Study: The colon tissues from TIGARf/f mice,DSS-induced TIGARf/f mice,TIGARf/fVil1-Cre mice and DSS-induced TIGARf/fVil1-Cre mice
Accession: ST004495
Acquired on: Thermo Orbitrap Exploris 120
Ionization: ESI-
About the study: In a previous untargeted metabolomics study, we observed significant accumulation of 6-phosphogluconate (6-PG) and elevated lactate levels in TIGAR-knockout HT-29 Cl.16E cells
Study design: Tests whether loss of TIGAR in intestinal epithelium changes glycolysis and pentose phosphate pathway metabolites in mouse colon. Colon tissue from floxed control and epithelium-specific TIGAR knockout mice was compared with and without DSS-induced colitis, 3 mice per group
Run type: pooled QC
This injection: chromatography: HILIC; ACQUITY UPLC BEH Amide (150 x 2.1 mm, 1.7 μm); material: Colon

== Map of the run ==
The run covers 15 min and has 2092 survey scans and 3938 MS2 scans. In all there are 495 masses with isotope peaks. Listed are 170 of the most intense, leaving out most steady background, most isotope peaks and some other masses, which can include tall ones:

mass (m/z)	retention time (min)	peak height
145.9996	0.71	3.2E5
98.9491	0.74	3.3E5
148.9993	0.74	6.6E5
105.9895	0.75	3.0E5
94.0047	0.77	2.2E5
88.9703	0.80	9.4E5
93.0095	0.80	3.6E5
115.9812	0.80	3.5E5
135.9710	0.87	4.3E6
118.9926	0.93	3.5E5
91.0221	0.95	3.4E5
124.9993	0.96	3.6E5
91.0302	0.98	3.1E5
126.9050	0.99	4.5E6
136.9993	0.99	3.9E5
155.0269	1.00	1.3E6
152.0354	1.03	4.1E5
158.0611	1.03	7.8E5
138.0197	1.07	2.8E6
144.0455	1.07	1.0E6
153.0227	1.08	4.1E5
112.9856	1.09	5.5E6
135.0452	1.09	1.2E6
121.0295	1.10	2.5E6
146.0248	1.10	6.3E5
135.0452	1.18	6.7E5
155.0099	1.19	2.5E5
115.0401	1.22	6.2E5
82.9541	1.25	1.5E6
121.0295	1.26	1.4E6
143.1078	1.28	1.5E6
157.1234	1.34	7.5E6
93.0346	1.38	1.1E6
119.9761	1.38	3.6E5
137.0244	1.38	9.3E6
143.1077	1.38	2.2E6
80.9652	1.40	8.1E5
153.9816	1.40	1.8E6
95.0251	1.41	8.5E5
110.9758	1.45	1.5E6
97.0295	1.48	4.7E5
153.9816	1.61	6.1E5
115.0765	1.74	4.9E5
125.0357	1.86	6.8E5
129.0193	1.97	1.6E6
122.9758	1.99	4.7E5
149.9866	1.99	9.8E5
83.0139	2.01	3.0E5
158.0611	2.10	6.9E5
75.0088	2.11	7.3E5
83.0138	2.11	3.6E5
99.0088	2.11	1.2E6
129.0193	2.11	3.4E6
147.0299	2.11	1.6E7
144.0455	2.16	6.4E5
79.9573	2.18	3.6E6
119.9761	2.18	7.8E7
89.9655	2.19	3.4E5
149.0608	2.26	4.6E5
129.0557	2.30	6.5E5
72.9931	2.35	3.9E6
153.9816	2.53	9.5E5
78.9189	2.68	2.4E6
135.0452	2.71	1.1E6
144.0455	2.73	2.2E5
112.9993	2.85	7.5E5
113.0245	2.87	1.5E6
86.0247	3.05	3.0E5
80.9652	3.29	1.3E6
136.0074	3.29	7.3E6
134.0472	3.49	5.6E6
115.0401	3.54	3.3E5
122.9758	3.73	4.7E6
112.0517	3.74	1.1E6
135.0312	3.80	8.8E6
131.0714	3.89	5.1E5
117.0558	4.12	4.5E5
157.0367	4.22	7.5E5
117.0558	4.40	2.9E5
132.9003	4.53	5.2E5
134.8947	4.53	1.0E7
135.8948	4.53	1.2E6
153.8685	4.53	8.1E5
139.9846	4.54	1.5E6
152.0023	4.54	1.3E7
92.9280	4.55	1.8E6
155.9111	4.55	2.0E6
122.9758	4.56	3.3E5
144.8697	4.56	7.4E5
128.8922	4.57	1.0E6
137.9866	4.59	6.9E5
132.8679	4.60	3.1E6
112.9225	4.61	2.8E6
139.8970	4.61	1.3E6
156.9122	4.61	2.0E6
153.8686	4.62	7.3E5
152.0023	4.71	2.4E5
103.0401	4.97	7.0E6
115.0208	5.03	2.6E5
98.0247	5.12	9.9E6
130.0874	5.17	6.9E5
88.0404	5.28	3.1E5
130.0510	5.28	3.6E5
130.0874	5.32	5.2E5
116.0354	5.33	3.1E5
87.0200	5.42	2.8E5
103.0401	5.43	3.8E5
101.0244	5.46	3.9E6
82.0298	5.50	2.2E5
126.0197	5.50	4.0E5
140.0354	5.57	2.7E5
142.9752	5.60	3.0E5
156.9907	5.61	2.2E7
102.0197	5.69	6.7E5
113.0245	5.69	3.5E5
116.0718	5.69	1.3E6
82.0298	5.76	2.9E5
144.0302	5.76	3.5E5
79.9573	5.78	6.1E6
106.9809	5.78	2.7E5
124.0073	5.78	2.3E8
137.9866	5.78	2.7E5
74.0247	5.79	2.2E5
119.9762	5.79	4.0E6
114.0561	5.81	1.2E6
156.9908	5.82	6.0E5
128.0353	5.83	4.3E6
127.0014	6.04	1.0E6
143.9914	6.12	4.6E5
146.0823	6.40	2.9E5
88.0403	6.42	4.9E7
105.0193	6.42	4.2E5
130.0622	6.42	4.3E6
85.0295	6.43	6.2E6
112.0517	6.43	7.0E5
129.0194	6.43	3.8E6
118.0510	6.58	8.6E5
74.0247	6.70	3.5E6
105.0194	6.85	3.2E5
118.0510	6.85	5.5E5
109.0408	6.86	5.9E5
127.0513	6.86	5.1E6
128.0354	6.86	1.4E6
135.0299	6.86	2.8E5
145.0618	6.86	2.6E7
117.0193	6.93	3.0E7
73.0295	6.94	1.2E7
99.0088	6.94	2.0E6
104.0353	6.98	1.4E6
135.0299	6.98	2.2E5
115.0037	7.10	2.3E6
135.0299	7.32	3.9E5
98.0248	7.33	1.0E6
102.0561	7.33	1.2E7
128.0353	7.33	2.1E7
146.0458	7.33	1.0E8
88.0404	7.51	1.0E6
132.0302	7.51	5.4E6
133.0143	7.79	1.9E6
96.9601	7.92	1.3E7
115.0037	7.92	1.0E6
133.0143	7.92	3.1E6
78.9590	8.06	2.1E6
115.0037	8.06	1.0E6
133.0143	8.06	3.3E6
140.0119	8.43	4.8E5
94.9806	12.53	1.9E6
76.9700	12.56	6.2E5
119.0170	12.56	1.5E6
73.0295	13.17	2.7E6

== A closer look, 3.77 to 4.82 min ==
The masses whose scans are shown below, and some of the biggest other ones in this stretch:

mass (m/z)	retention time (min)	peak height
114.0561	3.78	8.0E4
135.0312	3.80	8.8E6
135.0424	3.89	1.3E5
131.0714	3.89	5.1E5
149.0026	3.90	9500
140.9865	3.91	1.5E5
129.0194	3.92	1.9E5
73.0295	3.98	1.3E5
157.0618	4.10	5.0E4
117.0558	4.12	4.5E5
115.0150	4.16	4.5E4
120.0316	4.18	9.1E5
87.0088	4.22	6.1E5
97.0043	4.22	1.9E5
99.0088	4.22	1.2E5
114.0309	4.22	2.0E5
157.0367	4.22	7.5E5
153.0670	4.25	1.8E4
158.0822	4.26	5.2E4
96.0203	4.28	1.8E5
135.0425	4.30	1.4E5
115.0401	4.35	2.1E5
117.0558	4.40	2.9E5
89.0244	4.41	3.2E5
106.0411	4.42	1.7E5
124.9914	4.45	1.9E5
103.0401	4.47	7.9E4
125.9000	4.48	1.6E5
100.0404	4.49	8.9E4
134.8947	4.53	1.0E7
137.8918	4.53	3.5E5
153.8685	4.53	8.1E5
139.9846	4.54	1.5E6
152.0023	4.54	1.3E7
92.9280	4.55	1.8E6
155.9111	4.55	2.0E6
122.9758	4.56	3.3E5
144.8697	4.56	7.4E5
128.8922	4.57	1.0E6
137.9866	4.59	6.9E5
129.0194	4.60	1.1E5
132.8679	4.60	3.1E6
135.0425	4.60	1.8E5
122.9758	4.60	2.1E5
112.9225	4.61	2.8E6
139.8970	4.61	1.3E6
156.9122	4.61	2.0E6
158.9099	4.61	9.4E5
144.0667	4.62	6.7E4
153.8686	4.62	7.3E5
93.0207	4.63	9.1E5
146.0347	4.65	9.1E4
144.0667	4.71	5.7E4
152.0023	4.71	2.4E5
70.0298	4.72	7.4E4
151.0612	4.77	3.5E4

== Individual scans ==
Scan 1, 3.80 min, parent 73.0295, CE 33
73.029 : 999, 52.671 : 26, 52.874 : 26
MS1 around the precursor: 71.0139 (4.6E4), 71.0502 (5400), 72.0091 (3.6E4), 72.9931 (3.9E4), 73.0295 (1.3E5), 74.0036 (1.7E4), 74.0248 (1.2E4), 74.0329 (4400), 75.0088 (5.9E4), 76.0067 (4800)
Composition C3H5O2-; not identified further. May be an in-source fragment.

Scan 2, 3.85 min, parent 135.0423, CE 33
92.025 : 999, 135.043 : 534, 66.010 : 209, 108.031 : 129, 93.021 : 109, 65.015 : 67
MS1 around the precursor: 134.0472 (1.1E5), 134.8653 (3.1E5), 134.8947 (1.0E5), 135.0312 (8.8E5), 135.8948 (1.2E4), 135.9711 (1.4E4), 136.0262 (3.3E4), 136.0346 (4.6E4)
Ion C4H3N6-, likely [M-H]- of C4H4N6; structure open. The spectrum may be mixed.

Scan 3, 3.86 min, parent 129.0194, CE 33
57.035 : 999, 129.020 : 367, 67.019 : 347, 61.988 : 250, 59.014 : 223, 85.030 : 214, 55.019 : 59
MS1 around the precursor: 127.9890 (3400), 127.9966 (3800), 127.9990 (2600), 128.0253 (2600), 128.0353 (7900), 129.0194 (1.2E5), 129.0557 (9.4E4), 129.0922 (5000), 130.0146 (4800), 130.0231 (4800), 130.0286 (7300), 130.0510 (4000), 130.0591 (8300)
Composition C5H5O4-; not identified further.
Fragment ions:
- 129.020 C5H5O4- (precursor)
- 85.030 C4H5O2-
- 67.019 C4H3O-
- 59.014 C2H3O2-
- 57.035 C3H5O-
- 55.019 C3H3O-

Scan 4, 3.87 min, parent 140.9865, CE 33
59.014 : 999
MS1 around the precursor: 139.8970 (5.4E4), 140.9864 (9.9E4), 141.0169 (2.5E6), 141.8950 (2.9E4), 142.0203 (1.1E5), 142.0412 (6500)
Composition C2H5O5S-; not identified further. Class: Organic sulfonic acids and derivatives.
Fragment ions:
- 59.014 C2H3O2-

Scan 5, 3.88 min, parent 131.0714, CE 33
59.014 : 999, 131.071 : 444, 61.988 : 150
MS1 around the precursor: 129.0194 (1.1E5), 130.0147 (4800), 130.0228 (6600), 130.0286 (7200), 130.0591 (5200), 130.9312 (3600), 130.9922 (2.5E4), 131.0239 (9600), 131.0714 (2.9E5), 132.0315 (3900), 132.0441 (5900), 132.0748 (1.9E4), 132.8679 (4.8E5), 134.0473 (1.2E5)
Composition C6H11O3-; not identified further.
Fragment ions:
- 131.071 C6H11O3- (precursor)
- 59.014 C2H3O2-

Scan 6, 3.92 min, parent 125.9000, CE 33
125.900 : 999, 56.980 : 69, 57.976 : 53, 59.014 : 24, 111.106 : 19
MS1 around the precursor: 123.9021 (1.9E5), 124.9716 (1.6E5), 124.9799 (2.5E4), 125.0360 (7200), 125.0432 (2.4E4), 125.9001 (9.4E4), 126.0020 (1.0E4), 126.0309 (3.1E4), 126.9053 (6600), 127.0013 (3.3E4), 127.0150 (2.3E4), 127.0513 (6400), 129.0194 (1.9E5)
Reads as inorganic or metal-containing ion.

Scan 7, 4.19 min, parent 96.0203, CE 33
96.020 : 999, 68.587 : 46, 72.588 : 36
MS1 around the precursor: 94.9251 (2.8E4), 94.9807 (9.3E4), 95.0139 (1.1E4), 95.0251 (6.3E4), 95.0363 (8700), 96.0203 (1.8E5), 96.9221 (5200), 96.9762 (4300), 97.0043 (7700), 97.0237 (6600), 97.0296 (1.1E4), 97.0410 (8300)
Composition C3H2N3O-; not identified further. Another ion of the same compound would help confirm this.

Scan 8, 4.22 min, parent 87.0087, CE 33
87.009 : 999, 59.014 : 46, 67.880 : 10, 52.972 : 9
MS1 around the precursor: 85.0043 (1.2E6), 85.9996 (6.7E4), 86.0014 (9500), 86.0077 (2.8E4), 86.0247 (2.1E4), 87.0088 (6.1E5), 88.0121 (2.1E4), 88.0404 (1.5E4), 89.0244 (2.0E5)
Ion C3H3O3-, likely [M-H]- of C3H4O3; structure open.
Ranked candidates for C3H4O3 [M-H]-:
- Pyruvic acid, CC(=O)C(=O)O 26%
- not listed 74%
Fragment ions:
- 87.009 C3H3O3- (precursor)
- 59.014 C2H3O2-

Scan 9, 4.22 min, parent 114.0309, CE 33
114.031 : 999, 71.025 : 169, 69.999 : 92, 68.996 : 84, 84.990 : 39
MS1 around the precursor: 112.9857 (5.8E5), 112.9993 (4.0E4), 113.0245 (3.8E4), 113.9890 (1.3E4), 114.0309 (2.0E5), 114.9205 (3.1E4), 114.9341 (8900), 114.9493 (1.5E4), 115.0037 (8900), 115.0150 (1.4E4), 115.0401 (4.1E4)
Ion C3H4N3O2-, likely [M-H]- of C3H5N3O2; structure open.

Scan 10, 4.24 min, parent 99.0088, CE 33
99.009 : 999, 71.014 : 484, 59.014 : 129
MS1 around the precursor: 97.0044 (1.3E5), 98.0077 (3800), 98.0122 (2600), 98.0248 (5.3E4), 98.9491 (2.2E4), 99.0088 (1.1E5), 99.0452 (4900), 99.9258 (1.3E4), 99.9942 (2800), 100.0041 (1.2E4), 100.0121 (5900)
Ion C4H3O3-, likely [M-H]- of C4H4O3; structure open.
Fragment ions:
- 99.009 C4H3O3- (precursor)
- 71.014 C3H3O2-

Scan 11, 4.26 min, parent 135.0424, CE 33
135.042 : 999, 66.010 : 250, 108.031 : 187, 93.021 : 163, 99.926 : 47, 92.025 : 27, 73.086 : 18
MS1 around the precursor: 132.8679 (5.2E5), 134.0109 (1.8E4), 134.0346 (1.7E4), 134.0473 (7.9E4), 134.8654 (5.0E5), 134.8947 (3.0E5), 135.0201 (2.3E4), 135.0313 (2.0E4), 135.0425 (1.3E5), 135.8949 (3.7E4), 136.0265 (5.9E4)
Ion C4H3N6-, likely [M-H]- of C4H4N6; structure open.

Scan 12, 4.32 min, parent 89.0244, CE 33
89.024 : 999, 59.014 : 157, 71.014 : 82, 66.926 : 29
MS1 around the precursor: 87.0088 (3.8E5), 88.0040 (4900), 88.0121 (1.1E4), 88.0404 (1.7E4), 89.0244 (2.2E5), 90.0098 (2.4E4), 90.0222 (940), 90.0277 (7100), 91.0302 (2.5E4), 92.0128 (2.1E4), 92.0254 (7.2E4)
Ion C3H5O3-, likely [M-H]- of C3H6O3; structure open.
Ranked candidates for C3H6O3 [M-H]-:
- cyclopropane-1,1,2-triol, OC1CC1(O)O 18%
- Dihydroxyacetone, O=C(CO)CO 12%
- 3-(hydroxymethyl)oxiran-2-ol, OCC1OC1O 11%
- not listed 59%
Fragment ions:
- 89.024 C3H5O3- (precursor)
- 71.014 C3H3O2-
- 59.014 C2H3O2-

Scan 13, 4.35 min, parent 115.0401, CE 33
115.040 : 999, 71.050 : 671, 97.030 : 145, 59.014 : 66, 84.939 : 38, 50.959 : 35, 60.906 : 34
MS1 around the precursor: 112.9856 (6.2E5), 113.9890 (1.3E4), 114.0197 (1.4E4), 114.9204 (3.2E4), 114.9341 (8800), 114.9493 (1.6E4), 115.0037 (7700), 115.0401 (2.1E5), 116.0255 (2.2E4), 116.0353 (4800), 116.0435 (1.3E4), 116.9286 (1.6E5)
Composition C5H7O3-; not identified further.
Fragment ions:
- 115.040 C5H7O3- (precursor)
- 97.030 C5H5O2-
- 71.050 C4H7O-
- 59.014 C2H3O2-

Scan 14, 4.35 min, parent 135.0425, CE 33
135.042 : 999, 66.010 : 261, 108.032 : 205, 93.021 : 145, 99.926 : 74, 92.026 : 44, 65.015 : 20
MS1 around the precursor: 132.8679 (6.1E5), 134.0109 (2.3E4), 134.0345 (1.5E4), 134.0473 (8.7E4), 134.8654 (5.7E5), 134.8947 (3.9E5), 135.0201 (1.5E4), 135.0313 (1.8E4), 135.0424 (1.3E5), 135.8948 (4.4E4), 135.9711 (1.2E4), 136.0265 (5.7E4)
Ion C4H3N6-, likely [M-H]- of C4H4N6; structure open.

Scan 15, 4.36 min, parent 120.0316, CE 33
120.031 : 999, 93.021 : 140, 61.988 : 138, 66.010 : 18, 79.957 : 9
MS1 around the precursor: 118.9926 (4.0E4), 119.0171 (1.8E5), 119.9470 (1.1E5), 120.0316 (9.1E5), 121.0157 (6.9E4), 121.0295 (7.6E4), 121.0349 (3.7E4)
Composition C4H2N5-; not identified further.

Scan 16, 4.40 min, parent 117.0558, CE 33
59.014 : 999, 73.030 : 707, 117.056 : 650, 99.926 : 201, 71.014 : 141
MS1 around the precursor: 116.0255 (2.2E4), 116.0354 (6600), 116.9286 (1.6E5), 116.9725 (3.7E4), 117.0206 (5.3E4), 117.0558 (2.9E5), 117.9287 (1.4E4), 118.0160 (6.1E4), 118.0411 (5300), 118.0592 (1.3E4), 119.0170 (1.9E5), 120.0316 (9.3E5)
[M-H]- of C5H10O3; best candidate, uncertain: 3-hydroxyisovaleric acid, CC(C)(O)CC(=O)O.
Ranked candidates for C5H10O3 [M-H]-:
- 3-hydroxyisovaleric acid, CC(C)(O)CC(=O)O 66%
- 3-hydroxypentanoic acid, CCC(O)CC(=O)O 5%
- not listed 29%
Fragment ions:
- 117.056 C5H9O3- (precursor)
- 73.030 C3H5O2-
- 71.014 C3H3O2-
- 59.014 C2H3O2-

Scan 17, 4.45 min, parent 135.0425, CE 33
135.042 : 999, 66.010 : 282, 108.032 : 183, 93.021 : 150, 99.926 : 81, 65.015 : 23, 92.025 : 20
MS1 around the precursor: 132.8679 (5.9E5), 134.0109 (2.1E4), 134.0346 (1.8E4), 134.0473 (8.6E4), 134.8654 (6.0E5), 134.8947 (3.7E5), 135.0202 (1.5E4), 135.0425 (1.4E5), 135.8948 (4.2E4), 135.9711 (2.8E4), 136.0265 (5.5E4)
Ion C4H3N6-, likely [M-H]- of C4H4N6; structure open.

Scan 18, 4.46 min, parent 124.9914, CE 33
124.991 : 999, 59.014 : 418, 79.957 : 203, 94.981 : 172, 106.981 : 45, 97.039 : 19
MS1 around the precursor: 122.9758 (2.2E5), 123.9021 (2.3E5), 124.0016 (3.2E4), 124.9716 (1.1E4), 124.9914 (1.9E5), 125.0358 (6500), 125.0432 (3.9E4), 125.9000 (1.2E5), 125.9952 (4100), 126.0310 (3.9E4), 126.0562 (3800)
Ion C2H5O4S-, likely [M-H]- of C2H6O4S; structure open.
Ranked candidates for C2H6O4S [M-H]-:
- Isethionic acid, O=S(=O)(O)CCO 32%
- Dimethyl sulfate, COS(=O)(=O)OC 3%
- not listed 65%
Fragment ions:
- 124.991 C2H5O4S- (precursor)
- 106.981 C2H3O3S-
- 94.981 CH3O3S-
- 59.014 C2H3O2-

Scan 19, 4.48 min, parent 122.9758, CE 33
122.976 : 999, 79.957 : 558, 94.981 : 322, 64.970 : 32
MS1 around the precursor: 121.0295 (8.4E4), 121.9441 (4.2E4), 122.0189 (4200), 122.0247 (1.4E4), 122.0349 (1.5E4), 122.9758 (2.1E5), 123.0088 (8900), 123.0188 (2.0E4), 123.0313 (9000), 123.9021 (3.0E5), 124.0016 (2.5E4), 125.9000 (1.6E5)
Ion C2H3O4S-, likely [M-H]- of C2H4O4S; structure open. Class: Organic sulfonic acids and derivatives.
Ranked candidates for C2H4O4S [M-H]-:
- Sulfoacetaldehyde, O=CCS(=O)(=O)O 48%
- oxirane-2-sulfonic acid, O=S(=O)(O)C1CO1 4%
- not listed 48%
Fragment ions:
- 122.976 C2H3O4S- (precursor)
- 94.981 CH3O3S-
- 64.970 HO2S-

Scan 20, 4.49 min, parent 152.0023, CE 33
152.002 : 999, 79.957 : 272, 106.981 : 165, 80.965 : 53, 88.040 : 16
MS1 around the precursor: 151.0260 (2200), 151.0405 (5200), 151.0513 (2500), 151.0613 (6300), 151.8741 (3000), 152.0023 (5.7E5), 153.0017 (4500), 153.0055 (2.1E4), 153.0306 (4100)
Ion C3H6NO4S-, likely [M-H]- of C3H7NO4S; structure open. Class: Organic sulfonic acids and derivatives.
Ranked candidates for C3H7NO4S [M-H]-:
- 2-formamidoethanesulfonic acid, O=CNCCS(=O)(=O)O (in silico) 19%
- not listed 81%
Fragment ions:
- 152.002 C3H6NO4S- (precursor)
- 106.981 C2H3O3S-
- 88.040 C3H6NO2-
- 80.965 HO3S-

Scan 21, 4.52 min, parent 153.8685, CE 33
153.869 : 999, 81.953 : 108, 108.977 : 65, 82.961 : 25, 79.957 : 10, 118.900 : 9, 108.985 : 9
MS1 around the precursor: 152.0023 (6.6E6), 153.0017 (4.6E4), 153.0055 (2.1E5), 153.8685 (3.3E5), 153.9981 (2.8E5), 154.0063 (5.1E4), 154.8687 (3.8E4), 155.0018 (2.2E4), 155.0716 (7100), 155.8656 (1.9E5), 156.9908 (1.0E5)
Reads as inorganic or metal-containing ion. The spectrum may be mixed.

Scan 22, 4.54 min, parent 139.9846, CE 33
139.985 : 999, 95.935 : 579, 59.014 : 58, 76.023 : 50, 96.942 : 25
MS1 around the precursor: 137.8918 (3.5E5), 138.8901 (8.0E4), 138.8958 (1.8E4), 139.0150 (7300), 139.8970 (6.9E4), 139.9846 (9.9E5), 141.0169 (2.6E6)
[M-H]- of C2H7NO2S2; best candidate, uncertain: [hydroxysulfonothioyl(methyl)amino]methane, CN(C)S(=O)(O)=S.
Ranked candidates for C2H7NO2S2 [M-H]-:
- [hydroxysulfonothioyl(methyl)amino]methane, CN(C)S(=O)(O)=S 51%
- Thiotaurine, NCCS(=O)(O)=S 12%
- (hydroxysulfonothioylamino)ethane, CCNS(=O)(O)=S 4%
- not listed 33%
Fragment ions:
- 139.985 C2H6NO2S2- (precursor)
- 96.942 HO2S2-
- 76.023 C2H6NS-
- 59.014 C2H3O2-

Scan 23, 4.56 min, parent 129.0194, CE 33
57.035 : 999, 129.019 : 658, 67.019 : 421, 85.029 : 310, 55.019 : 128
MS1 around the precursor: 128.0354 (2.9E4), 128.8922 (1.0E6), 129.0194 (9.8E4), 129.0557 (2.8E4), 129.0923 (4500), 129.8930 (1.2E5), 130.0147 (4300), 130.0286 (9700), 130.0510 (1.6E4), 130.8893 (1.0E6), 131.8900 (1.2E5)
Composition C5H5O4-; not identified further.
Fragment ions:
- 129.019 C5H5O4- (precursor)
- 85.029 C4H5O2-
- 67.019 C4H3O-
- 57.035 C3H5O-
- 55.019 C3H3O-

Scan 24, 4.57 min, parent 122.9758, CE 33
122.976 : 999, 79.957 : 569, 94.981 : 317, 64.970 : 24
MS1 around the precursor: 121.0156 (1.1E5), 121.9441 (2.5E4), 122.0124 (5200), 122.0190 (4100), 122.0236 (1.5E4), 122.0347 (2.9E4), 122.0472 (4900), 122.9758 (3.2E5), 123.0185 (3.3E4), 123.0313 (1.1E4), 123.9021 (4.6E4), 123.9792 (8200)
Ion C2H3O4S-, likely [M-H]- of C2H4O4S; structure open. Class: Organic sulfonic acids and derivatives.
Ranked candidates for C2H4O4S [M-H]-:
- Sulfoacetaldehyde, O=CCS(=O)(=O)O 48%
- oxirane-2-sulfonic acid, O=S(=O)(O)C1CO1 4%
- not listed 48%
Fragment ions:
- 122.976 C2H3O4S- (precursor)
- 94.981 CH3O3S-
- 64.970 HO2S-

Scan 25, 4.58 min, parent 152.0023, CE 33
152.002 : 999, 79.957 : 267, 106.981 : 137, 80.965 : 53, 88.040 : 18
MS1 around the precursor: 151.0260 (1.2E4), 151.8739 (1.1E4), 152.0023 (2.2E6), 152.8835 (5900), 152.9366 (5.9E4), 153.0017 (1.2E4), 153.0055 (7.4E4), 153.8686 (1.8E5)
Ion C3H6NO4S-, likely [M-H]- of C3H7NO4S; structure open. Class: Organic sulfonic acids and derivatives.
Ranked candidates for C3H7NO4S [M-H]-:
- 2-formamidoethanesulfonic acid, O=CNCCS(=O)(=O)O (in silico) 19%
- not listed 81%
Fragment ions:
- 152.002 C3H6NO4S- (precursor)
- 106.981 C2H3O3S-
- 88.040 C3H6NO2-
- 80.965 HO3S-

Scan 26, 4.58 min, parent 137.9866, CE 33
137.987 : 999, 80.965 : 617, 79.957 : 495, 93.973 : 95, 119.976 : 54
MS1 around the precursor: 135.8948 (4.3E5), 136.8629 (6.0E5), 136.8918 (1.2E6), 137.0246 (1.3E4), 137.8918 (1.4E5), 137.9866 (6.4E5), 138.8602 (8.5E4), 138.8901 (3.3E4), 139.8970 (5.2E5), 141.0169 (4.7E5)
[M-H]- of C2H5NO4S; best candidate, uncertain: 2-nitrosoethanesulfonic acid, O=NCCS(=O)(=O)O.
Ranked candidates for C2H5NO4S [M-H]-:
- 2-nitrosoethanesulfonic acid, O=NCCS(=O)(=O)O 67%
- not listed 33%
Fragment ions:
- 137.987 C2H4NO4S- (precursor)
- 119.976 C2H2NO3S-
- 80.965 HO3S-

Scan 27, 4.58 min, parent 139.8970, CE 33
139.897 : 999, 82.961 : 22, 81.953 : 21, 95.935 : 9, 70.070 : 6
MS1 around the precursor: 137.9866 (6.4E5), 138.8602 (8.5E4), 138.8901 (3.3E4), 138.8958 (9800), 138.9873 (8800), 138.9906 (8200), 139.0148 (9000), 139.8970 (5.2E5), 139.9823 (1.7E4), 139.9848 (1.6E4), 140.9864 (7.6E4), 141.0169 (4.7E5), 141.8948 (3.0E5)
Reads as inorganic or metal-containing ion.

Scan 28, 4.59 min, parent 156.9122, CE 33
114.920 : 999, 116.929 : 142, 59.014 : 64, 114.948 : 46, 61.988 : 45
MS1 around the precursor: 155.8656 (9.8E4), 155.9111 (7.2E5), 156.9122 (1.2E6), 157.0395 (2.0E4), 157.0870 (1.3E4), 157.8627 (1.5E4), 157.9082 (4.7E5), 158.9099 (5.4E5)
Reads as inorganic or metal-containing ion.

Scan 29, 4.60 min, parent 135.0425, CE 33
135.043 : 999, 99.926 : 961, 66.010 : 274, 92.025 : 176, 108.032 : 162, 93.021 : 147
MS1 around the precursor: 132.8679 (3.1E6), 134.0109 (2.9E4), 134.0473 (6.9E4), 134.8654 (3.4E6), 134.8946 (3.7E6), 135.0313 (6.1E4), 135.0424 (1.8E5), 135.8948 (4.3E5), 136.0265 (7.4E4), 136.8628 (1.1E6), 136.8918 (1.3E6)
Ion C4H3N6-, likely [M-H]- of C4H4N6; structure open. The spectrum may be mixed.

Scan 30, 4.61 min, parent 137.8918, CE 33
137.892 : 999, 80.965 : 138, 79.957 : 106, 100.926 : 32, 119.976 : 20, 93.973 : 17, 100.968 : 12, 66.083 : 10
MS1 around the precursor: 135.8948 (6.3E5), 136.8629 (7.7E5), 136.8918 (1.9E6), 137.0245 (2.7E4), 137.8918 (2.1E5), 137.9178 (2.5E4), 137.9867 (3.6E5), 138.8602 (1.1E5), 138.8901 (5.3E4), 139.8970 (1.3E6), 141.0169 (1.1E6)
Reads as inorganic or metal-containing ion. The spectrum may be mixed.

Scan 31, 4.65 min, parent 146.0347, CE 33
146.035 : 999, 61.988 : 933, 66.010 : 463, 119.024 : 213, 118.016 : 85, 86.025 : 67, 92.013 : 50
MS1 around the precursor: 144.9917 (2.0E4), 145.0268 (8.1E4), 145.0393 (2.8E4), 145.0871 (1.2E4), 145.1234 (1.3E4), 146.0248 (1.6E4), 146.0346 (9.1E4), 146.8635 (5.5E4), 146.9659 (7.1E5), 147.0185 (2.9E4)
Precursor loses HCN to 119.024. Small ions: 86.025 C3H4NO2-.

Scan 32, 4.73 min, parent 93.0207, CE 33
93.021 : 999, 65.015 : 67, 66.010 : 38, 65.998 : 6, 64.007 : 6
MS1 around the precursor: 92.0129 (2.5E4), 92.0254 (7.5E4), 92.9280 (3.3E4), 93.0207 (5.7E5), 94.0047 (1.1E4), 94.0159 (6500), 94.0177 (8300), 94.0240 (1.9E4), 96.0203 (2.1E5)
Ion C3HN4-, likely [M-H]- of C3H2N4; structure open.

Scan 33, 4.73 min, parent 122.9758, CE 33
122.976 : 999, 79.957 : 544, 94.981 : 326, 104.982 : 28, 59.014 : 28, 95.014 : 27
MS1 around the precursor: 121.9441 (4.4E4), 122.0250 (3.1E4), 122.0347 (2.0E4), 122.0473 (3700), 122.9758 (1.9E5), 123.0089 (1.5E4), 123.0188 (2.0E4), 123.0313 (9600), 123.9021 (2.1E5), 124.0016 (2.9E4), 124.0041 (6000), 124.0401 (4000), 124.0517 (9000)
Ion C2H3O4S-, likely [M-H]- of C2H4O4S; structure open. Class: Organic sulfonic acids and derivatives.
Ranked candidates for C2H4O4S [M-H]-:
- Sulfoacetaldehyde, O=CCS(=O)(=O)O 48%
- oxirane-2-sulfonic acid, O=S(=O)(O)C1CO1 4%
- not listed 48%
Fragment ions:
- 122.976 C2H3O4S- (precursor)
- 94.981 CH3O3S-
- 59.014 C2H3O2-

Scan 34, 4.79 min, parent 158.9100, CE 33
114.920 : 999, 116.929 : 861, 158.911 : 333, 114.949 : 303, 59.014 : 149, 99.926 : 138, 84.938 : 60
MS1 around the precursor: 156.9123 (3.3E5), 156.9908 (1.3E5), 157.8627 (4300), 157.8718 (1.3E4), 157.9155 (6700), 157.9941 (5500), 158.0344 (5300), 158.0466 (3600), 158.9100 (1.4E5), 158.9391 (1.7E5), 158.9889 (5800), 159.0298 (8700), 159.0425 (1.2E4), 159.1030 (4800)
Reads as inorganic or metal-containing ion. The spectrum may be mixed.

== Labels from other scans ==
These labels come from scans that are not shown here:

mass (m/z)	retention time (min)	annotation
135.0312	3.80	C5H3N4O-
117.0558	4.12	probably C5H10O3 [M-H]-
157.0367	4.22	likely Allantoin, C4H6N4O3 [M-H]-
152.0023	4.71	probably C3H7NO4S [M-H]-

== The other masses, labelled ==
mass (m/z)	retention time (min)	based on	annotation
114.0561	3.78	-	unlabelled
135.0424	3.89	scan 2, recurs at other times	probably C4H4N6 [M-H]- (the spectrum may be mixed) (perhaps background, or a peak's tail)
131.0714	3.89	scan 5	C6H11O3-
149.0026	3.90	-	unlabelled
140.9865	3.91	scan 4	C2H5O5S-
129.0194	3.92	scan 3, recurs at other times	C5H5O4- (perhaps background, or a peak's tail)
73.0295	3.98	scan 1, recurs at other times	probably C3H5O2- (perhaps background, or a peak's tail)
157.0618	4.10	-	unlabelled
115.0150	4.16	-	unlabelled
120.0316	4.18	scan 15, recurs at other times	C4H2N5- (perhaps background, or a peak's tail)
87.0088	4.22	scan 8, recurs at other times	probably C3H4O3 [M-H]- (perhaps background, or a peak's tail)
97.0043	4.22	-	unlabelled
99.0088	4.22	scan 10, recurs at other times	probably C4H4O3 [M-H]- (perhaps background, or a peak's tail)
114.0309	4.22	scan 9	probably C3H5N3O2 [M-H]-
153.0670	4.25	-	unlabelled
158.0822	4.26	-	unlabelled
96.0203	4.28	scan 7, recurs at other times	probably C3H2N3O- (perhaps background, or a peak's tail)
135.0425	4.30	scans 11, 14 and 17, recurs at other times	probably C4H4N6 [M-H]- (perhaps background, or a peak's tail)
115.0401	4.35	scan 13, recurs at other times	C5H7O3- (perhaps background, or a peak's tail)
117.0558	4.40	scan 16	tentatively 3-hydroxyisovaleric acid, C5H10O3 [M-H]-
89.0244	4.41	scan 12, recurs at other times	probably C3H6O3 [M-H]- (perhaps background, or a peak's tail)
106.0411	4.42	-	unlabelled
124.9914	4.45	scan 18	probably C2H6O4S [M-H]-
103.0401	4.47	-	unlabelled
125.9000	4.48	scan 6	probably an inorganic or metal-containing ion
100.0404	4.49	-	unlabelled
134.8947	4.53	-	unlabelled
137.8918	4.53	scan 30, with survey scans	probably an isotope peak of 135.8948
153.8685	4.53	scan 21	probably an inorganic or metal-containing ion
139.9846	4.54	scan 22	tentatively [hydroxysulfonothioyl(methyl)amino]methane, C2H7NO2S2 [M-H]-
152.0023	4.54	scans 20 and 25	probably C3H7NO4S [M-H]-
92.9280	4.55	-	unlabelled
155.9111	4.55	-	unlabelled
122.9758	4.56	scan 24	probably C2H4O4S [M-H]-
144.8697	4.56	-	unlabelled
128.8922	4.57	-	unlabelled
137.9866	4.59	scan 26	tentatively 2-nitrosoethanesulfonic acid, C2H5NO4S [M-H]-
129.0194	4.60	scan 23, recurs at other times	C5H5O4- (perhaps background, or a peak's tail)
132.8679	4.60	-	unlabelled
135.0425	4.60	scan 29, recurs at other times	probably C4H4N6 [M-H]- (the spectrum may be mixed) (perhaps background, or a peak's tail)
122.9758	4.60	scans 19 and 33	probably C2H4O4S [M-H]-
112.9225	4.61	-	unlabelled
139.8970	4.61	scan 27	probably an inorganic or metal-containing ion
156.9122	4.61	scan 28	probably an inorganic or metal-containing ion
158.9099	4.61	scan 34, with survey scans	probably an isotope peak of 156.9122
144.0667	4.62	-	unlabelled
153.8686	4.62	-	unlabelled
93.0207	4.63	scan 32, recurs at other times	probably C3H2N4 [M-H]- (perhaps background, or a peak's tail)
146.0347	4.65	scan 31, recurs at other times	unlabelled (perhaps background, or a peak's tail)
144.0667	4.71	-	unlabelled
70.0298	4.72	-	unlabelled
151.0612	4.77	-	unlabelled